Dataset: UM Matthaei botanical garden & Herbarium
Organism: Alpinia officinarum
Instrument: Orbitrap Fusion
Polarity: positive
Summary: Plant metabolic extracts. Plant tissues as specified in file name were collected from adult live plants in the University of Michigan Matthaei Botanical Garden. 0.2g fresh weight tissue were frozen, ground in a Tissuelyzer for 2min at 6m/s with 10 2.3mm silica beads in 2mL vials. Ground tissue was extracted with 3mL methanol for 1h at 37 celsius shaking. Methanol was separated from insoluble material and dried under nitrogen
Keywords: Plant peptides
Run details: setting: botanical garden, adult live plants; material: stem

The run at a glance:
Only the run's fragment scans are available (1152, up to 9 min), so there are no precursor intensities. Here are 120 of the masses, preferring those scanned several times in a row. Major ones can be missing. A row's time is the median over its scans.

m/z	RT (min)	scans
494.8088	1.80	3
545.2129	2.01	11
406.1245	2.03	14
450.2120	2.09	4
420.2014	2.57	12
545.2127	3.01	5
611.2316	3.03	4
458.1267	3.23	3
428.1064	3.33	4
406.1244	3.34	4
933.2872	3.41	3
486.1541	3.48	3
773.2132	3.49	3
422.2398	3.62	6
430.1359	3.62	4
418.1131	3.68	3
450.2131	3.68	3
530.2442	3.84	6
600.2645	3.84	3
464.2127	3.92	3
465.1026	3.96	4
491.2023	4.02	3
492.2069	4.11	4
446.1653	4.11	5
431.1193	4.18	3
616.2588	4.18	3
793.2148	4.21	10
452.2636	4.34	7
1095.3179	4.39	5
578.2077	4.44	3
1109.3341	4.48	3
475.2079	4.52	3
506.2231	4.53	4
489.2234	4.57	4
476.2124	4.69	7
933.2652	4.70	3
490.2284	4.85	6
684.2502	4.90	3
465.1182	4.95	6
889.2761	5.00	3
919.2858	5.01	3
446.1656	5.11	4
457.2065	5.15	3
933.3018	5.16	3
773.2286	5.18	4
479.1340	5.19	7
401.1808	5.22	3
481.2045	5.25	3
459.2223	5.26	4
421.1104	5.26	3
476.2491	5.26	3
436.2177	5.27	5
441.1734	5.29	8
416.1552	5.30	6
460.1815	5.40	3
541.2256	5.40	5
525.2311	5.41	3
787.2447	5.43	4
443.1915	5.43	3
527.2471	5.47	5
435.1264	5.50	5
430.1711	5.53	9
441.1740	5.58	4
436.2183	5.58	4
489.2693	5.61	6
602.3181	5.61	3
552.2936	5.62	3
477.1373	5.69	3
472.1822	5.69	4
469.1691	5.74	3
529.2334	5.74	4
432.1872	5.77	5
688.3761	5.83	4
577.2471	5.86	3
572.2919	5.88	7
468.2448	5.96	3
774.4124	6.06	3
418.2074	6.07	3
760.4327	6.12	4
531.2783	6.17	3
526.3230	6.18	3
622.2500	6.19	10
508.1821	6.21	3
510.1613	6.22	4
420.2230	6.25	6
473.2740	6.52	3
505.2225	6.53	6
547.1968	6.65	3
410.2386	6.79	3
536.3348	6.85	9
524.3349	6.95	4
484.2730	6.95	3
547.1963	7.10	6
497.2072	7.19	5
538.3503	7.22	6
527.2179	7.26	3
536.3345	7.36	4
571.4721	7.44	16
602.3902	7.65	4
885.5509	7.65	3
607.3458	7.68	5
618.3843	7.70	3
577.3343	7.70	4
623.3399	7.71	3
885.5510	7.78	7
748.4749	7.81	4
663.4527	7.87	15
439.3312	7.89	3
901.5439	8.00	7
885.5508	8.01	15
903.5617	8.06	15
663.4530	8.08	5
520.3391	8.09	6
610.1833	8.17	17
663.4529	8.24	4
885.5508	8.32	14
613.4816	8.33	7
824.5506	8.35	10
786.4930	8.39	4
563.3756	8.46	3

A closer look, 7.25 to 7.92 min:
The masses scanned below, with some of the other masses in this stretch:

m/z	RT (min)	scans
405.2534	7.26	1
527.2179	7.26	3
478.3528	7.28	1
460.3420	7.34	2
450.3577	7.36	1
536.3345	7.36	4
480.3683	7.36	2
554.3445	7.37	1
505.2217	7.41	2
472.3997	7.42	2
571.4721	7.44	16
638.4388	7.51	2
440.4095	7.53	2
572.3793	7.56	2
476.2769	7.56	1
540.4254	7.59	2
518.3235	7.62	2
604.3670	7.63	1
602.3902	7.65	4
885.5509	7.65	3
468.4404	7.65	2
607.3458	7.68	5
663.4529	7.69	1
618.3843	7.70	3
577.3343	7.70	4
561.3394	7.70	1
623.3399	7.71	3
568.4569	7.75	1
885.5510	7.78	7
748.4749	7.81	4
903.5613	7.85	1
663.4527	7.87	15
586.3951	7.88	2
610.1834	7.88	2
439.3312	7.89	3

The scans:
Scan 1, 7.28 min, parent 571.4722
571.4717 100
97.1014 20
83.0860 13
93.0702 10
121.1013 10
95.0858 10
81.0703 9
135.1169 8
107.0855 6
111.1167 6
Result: Ion formula probably C37H63O4+.
Assigned peaks: 571.4717 precursor; 135.1169 C10H15+; 121.1013 C9H13+; 111.1167 C8H15+; 107.0855 C8H11+; 97.1014 C7H13+; 95.0858 C7H11+; 93.0702 C7H9+; 83.0860 C6H11+; 81.0703 C6H9+

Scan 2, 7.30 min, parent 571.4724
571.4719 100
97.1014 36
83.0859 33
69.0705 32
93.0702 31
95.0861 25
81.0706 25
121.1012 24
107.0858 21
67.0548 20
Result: Ion formula probably C37H63O4+.
Assigned peaks: 571.4719 precursor; 121.1012 C9H13+; 107.0858 C8H11+; 97.1014 C7H13+; 95.0861 C7H11+; 93.0702 C7H9+; 83.0859 C6H11+; 81.0706 C6H9+; 69.0705 C5H9+; 67.0548 C5H7+

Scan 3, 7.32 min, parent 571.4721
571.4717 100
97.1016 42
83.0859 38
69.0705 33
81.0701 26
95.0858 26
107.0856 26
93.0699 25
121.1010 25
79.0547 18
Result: Ion formula probably C37H63O4+.
Assigned peaks: 571.4717 precursor; 121.1010 C9H13+; 107.0856 C8H11+; 97.1016 C7H13+; 95.0858 C7H11+; 93.0699 C7H9+; 83.0859 C6H11+; 81.0701 C6H9+; 79.0547 C6H7+; 69.0705 C5H9+

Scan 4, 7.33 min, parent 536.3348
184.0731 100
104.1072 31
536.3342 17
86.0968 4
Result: A weak lead: LPC 18:2;O, C26H50NO8P, [M+H]+. (p = 0.94).
Assigned peaks: 536.3342 precursor; 184.0731 C5H15NO4P+; 104.1072 C5H14NO+; 86.0968 C5H12N+

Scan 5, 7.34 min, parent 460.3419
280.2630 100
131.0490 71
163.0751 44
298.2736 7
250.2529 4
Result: Ion C28H46NO4+, likely [M+H]+ of C28H45NO4; structure open. (p = 0.84). Class: Phenols.
Ranked candidates for C28H45NO4 [M+H]+: COc1cc(C=CCOC(=O)CCCCCCCC=CCCCCCCCCN)ccc1O (in silico) 0.15; not listed 0.85
Assigned peaks: 298.2736 C18H36NO2+ (loss of C10H10O2); 280.2630 C18H34NO+ (loss of C10H12O3); 163.0751 C10H11O2+; 131.0490 C9H7O+

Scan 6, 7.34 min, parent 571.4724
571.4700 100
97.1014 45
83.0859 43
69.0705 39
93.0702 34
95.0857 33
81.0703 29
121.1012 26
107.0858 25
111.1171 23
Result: Ion formula probably C37H63O4+.
Assigned peaks: 571.4700 precursor; 121.1012 C9H13+; 111.1171 C8H15+; 107.0858 C8H11+; 97.1014 C7H13+; 95.0857 C7H11+; 93.0702 C7H9+; 83.0859 C6H11+; 81.0703 C6H9+; 69.0705 C5H9+

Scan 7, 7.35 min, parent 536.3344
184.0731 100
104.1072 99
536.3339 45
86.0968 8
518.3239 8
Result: A weak lead: LPC 18:2;O, C26H50NO8P, [M+H]+. (p = 0.95).
Assigned peaks: 536.3339 precursor; 518.3239 C26H49NO7P+ (loss of H2O); 184.0731 C5H15NO4P+; 104.1072 C5H14NO+; 86.0968 C5H12N+

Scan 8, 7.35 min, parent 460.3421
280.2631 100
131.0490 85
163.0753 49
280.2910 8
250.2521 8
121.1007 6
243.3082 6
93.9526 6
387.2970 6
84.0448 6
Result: Ion C28H46NO4+, likely [M+H]+ of C28H45NO4; structure open. (p = 0.84). Class: Phenols.
Ranked candidates for C28H45NO4 [M+H]+: COc1cc(C=CCOC(=O)CCCCCCCC=CCCCCCCCCN)ccc1O (in silico) 0.15; not listed 0.85
Assigned peaks: 280.2631 C18H34NO+ (loss of C10H12O3); 250.2521 C17H32N+; 163.0753 C10H11O2+; 131.0490 C9H7O+; 121.1007 C9H13+; 84.0448 C4H6NO+

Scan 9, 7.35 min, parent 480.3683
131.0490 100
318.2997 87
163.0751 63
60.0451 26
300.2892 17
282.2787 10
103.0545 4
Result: Ion C28H50NO5+, likely [M+H]+ of C28H49NO5; structure open. (p = 0.97). Class: Phenols.
Ranked candidates for C28H49NO5 [M+H]+: CCCCCCCCCCCCCCC(O)C(O)C(CO)NCC=Cc1ccc(O)c(OC)c1 (in silico) 0.10; not listed 0.90
Assigned peaks: 318.2997 C18H40NO3+ (loss of C10H10O2); 300.2892 C18H38NO2+ (loss of C10H12O3); 282.2787 C18H36NO+ (loss of C10H14O4); 163.0751 C10H11O2+; 131.0490 C9H7O+; 103.0545 C8H7+; 60.0451 C2H6NO+

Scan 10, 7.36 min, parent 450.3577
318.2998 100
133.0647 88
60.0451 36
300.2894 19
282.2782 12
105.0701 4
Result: Ion formula probably C27H48NO4+. (p = 0.85).
Assigned peaks: 318.2998 C18H40NO3+ (loss of C9H8O); 300.2894 C18H38NO2+ (loss of C9H10O2); 282.2782 C18H36NO+ (loss of C9H12O3); 133.0647 C9H9O+; 60.0451 C2H6NO+

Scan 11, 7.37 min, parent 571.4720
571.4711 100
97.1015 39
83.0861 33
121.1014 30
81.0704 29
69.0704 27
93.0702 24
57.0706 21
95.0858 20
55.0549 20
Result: Ion formula probably C37H63O4+.
Assigned peaks: 571.4711 precursor; 121.1014 C9H13+; 97.1015 C7H13+; 95.0858 C7H11+; 93.0702 C7H9+; 83.0861 C6H11+; 81.0704 C6H9+; 69.0704 C5H9+; 57.0706 C4H9+; 55.0549 C4H7+

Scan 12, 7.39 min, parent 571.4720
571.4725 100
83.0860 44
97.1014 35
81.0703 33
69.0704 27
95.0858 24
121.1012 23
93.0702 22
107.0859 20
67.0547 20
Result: Ion formula probably C37H63O4+.
Assigned peaks: 571.4725 precursor; 121.1012 C9H13+; 107.0859 C8H11+; 97.1014 C7H13+; 95.0858 C7H11+; 93.0702 C7H9+; 83.0860 C6H11+; 81.0703 C6H9+; 69.0704 C5H9+; 67.0547 C5H7+

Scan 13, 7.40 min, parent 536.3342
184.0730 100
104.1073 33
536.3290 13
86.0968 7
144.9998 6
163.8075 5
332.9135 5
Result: A weak lead: LPC 18:2;O, C26H50NO8P, [M+H]+. (p = 0.93).
Assigned peaks: 536.3290 precursor; 184.0730 C5H15NO4P+; 104.1073 C5H14NO+; 86.0968 C5H12N+

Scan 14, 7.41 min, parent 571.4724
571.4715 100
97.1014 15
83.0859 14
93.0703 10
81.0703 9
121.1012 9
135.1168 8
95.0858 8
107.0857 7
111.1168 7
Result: Ion formula probably C37H63O4+.
Assigned peaks: 571.4715 precursor; 135.1168 C10H15+; 121.1012 C9H13+; 111.1168 C8H15+; 107.0857 C8H11+; 97.1014 C7H13+; 95.0858 C7H11+; 93.0703 C7H9+; 83.0859 C6H11+; 81.0703 C6H9+

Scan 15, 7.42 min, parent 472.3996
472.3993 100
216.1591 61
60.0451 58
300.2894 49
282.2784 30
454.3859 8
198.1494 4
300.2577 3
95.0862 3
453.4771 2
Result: A weak lead: Cer 27:1;O4, C27H53NO5, [M+H]+. (p = 0.66).
Assigned peaks: 472.3993 precursor; 300.2894 C18H38NO2+ (loss of C9H16O3); 282.2784 C18H36NO+ (loss of C9H18O4); 216.1591 C11H22NO3+; 198.1494 C11H20NO2+; 95.0862 C7H11+; 60.0451 C2H6NO+

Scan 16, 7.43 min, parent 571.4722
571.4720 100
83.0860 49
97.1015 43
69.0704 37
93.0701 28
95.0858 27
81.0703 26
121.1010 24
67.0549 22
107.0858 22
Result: Ion formula probably C37H63O4+.
Assigned peaks: 571.4720 precursor; 121.1010 C9H13+; 107.0858 C8H11+; 97.1015 C7H13+; 95.0858 C7H11+; 93.0701 C7H9+; 83.0860 C6H11+; 81.0703 C6H9+; 69.0704 C5H9+; 67.0549 C5H7+

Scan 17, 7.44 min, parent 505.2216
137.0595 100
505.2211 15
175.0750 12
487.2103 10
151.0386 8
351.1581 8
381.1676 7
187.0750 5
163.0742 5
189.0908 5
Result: Ion formula probably C30H33O7+. (p = 0.51).
Assigned peaks: 505.2211 precursor; 487.2103 C30H31O6+ (loss of H2O); 351.1581 C22H23O4+ (loss of C8H10O3); 189.0908 C12H13O2+; 187.0750 C12H11O2+; 175.0750 C11H11O2+; 151.0386 C8H7O3+; 137.0595 C8H9O2+

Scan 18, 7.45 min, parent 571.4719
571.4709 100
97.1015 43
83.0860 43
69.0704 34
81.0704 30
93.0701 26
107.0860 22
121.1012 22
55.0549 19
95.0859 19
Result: Ion formula probably C37H63O4+.
Assigned peaks: 571.4709 precursor; 121.1012 C9H13+; 107.0860 C8H11+; 97.1015 C7H13+; 95.0859 C7H11+; 93.0701 C7H9+; 83.0860 C6H11+; 81.0704 C6H9+; 69.0704 C5H9+; 55.0549 C4H7+

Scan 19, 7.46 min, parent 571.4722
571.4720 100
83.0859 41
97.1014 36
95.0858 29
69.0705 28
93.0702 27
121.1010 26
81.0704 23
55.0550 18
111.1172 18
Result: Ion formula probably C37H63O4+.
Assigned peaks: 571.4720 precursor; 121.1010 C9H13+; 111.1172 C8H15+; 97.1014 C7H13+; 95.0858 C7H11+; 93.0702 C7H9+; 83.0859 C6H11+; 81.0704 C6H9+; 69.0705 C5H9+; 55.0550 C4H7+

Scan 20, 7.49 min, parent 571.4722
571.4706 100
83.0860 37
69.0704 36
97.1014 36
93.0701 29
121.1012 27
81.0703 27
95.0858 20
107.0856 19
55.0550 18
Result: Ion formula probably C37H63O4+.
Assigned peaks: 571.4706 precursor; 121.1012 C9H13+; 107.0856 C8H11+; 97.1014 C7H13+; 95.0858 C7H11+; 93.0701 C7H9+; 83.0860 C6H11+; 81.0703 C6H9+; 69.0704 C5H9+; 55.0550 C4H7+

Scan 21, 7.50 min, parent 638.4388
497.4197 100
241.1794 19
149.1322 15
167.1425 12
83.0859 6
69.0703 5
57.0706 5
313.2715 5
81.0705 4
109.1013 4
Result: The ion is C32H65NO9P+. (p = 1.00). Class: Glycerophospholipids.
Assigned peaks: 497.4197 C30H57O5+ (loss of C2H8NO4P); 241.1794 C14H25O3+; 167.1425 C11H19O+; 149.1322 C11H17+; 109.1013 C8H13+; 83.0859 C6H11+; 81.0705 C6H9+; 69.0703 C5H9+; 57.0706 C4H9+

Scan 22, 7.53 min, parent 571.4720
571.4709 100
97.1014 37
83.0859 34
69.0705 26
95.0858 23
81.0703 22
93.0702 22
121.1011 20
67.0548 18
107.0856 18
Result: Ion formula probably C37H63O4+.
Assigned peaks: 571.4709 precursor; 121.1011 C9H13+; 107.0856 C8H11+; 97.1014 C7H13+; 95.0858 C7H11+; 93.0702 C7H9+; 83.0859 C6H11+; 81.0703 C6H9+; 69.0705 C5H9+; 67.0548 C5H7+

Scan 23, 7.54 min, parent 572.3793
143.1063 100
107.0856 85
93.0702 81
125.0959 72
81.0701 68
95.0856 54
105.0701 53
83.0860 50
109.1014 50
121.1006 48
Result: Ion formula probably C30H54NO9+. (p = 0.56).
Assigned peaks: 143.1063 C8H15O2+; 125.0959 C8H13O+; 121.1006 C9H13+; 109.1014 C8H13+; 107.0856 C8H11+; 105.0701 C8H9+; 95.0856 C7H11+; 93.0702 C7H9+; 83.0860 C6H11+; 81.0701 C6H9+

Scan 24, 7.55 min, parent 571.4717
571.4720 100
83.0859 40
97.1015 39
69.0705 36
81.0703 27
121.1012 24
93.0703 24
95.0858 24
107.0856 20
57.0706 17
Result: Ion formula probably C37H63O4+.
Assigned peaks: 571.4720 precursor; 121.1012 C9H13+; 107.0856 C8H11+; 97.1015 C7H13+; 95.0858 C7H11+; 93.0703 C7H9+; 83.0859 C6H11+; 81.0703 C6H9+; 69.0705 C5H9+; 57.0706 C4H9+

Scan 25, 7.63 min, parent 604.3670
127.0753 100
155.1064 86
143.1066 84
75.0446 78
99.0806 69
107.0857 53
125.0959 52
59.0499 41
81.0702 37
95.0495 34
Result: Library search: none. Formula candidates: C30H54NO11+ 0.29. Low-mass fragments fit 155.1064 C9H15O2+, 143.1066 C8H15O2+, 127.0753 C7H11O2+, 125.0959 C8H13O+, 107.0857 C8H11+, 99.0806 C6H11O+, 95.0495 C6H7O+, 81.0702 C6H9+, 75.0446 C3H7O2+.

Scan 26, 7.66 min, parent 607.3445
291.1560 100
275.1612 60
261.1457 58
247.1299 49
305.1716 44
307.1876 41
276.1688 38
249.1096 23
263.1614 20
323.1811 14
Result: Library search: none. Formula candidates: C31H52NaO10+ 0.14.

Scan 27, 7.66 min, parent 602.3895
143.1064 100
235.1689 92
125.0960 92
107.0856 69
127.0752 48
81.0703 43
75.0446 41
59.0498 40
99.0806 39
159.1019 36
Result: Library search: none. Formula candidates: C31H56NO10+ 0.70. Assuming C31H56NO10+: assigned ions: 235.1689 C15H23O2+, 159.1019 C8H15O3+, 143.1064 C8H15O2+, 127.0752 C7H11O2+, 125.0960 C8H13O+, 107.0856 C8H11+, 99.0806 C6H11O+, 81.0703 C6H9+, 75.0446 C3H7O2+, 59.0498 C3H7O+.

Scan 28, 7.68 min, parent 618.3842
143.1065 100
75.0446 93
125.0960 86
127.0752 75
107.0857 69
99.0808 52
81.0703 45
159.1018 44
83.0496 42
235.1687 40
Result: Ion C31H56NO11+, likely [M+NH4]+ of C31H52O11; structure open. (p = 0.85).
Assigned peaks: 235.1687 C15H23O2+; 159.1018 C8H15O3+; 143.1065 C8H15O2+; 127.0752 C7H11O2+; 125.0960 C8H13O+; 107.0857 C8H11+; 99.0808 C6H11O+; 83.0496 C5H7O+; 81.0703 C6H9+; 75.0446 C3H7O2+

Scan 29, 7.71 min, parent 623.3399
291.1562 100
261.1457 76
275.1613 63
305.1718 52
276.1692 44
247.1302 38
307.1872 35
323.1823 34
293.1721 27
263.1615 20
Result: Appears at about the same time as scan 28, and together they fit one molecule, C31H52O11, as [M+NH4]+ there and [M+Na]+ here. That would make the ion C31H52NaO11+.
Assigned peaks: 323.1823 C16H28NaO5+; 307.1872 C16H28NaO4+; 305.1718 C16H26NaO4+; 293.1721 C15H26NaO4+; 291.1562 C15H24NaO4+; 275.1613 C15H24NaO3+; 263.1615 C14H24NaO3+; 261.1457 C14H22NaO3+; 247.1302 C13H20NaO3+

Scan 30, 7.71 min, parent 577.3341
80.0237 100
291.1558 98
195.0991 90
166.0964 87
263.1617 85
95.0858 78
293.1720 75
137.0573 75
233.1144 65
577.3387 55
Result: Ion C30H50NaO9+, likely [M+Na]+ of C30H50O9; structure open. (p = 0.78).
Assigned peaks: 577.3387 precursor; 293.1720 C15H26NaO4+; 291.1558 C15H24NaO4+; 263.1617 C14H24NaO3+; 233.1144 C12H18NaO3+; 195.0991 C9H16NaO3+; 137.0573 C6H10NaO2+; 95.0858 C7H11+

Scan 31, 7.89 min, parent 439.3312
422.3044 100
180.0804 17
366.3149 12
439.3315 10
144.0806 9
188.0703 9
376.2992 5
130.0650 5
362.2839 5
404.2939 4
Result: The ion is C28H43N2O2+. (p = 0.99).
Assigned peaks: 439.3315 precursor; 422.3044 C28H40NO2+ (loss of NH3); 376.2992 C27H38N+ (loss of CH5NO2); 366.3149 C26H40N+ (loss of C2H3NO2); 362.2839 C26H36N+ (loss of C2H7NO2); 188.0703 C11H10NO2+; 180.0804 C13H10N+; 144.0806 C10H10N+; 130.0650 C9H8N+

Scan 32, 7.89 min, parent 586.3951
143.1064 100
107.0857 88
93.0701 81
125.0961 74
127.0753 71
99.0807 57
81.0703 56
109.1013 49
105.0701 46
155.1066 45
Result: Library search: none. Formula candidates: C31H56NO9+ 0.65. Assuming C31H56NO9+: peaks explained: 155.1066 C9H15O2+, 143.1064 C8H15O2+, 127.0753 C7H11O2+, 125.0961 C8H13O+, 109.1013 C8H13+, 107.0857 C8H11+, 105.0701 C8H9+, 99.0807 C6H11O+, 93.0701 C7H9+, 81.0703 C6H9+.

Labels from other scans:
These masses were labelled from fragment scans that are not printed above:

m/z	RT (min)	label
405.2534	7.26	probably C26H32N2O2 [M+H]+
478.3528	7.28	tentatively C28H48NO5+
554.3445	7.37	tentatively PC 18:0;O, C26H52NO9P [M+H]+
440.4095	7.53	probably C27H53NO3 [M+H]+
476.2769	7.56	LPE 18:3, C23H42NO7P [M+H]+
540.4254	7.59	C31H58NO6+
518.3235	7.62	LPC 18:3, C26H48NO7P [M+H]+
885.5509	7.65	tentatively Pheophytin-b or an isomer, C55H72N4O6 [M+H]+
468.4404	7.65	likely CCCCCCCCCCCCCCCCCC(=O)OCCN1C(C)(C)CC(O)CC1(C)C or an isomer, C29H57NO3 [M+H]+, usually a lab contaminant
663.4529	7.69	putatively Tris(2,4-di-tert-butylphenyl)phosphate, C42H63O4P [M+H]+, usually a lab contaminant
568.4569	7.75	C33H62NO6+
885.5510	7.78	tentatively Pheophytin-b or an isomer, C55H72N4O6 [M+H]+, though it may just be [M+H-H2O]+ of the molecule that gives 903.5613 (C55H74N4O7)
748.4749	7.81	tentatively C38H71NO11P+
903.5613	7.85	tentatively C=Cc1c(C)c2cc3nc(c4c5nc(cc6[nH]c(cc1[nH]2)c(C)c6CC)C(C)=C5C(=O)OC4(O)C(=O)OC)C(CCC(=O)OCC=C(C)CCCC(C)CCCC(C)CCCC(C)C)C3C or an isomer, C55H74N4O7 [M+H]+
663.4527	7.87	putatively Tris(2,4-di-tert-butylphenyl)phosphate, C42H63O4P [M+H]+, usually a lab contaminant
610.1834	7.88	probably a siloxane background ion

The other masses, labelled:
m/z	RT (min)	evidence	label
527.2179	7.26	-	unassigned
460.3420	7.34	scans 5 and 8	probably C28H45NO4 [M+H]+
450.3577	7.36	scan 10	tentatively C27H48NO4+
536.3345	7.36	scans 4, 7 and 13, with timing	tentatively LPC 18:2;O, C26H50NO8P [M+H]+, though it may just be [M+H-H2O]+ of the molecule that gives 554.3445 (tentatively PC 18:0;O)
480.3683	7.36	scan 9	probably C28H49NO5 [M+H]+
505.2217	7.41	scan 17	tentatively C30H33O7+
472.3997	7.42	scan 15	tentatively Cer 27:1;O4, C27H53NO5 [M+H]+
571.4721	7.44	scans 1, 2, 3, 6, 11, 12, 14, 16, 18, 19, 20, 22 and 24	tentatively C37H63O4+
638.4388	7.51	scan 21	C32H65NO9P+
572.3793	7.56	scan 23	tentatively C30H54NO9+
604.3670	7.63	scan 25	unassigned
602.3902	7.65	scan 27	unassigned
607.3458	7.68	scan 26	unassigned
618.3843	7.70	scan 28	probably C31H52O11 [M+NH4]+
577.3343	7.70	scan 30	probably C30H50O9 [M+Na]+
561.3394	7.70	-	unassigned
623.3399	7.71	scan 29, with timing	probably [M+Na]+ of the molecule that gives 618.3843 (C31H52O11)
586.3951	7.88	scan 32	unassigned
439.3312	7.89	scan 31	C28H43N2O2+

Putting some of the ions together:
- At 7.70 min, 2 masses probably come from one molecule, C31H52O11: 618.3843 [M+NH4]+ and 623.3399 [M+Na]+.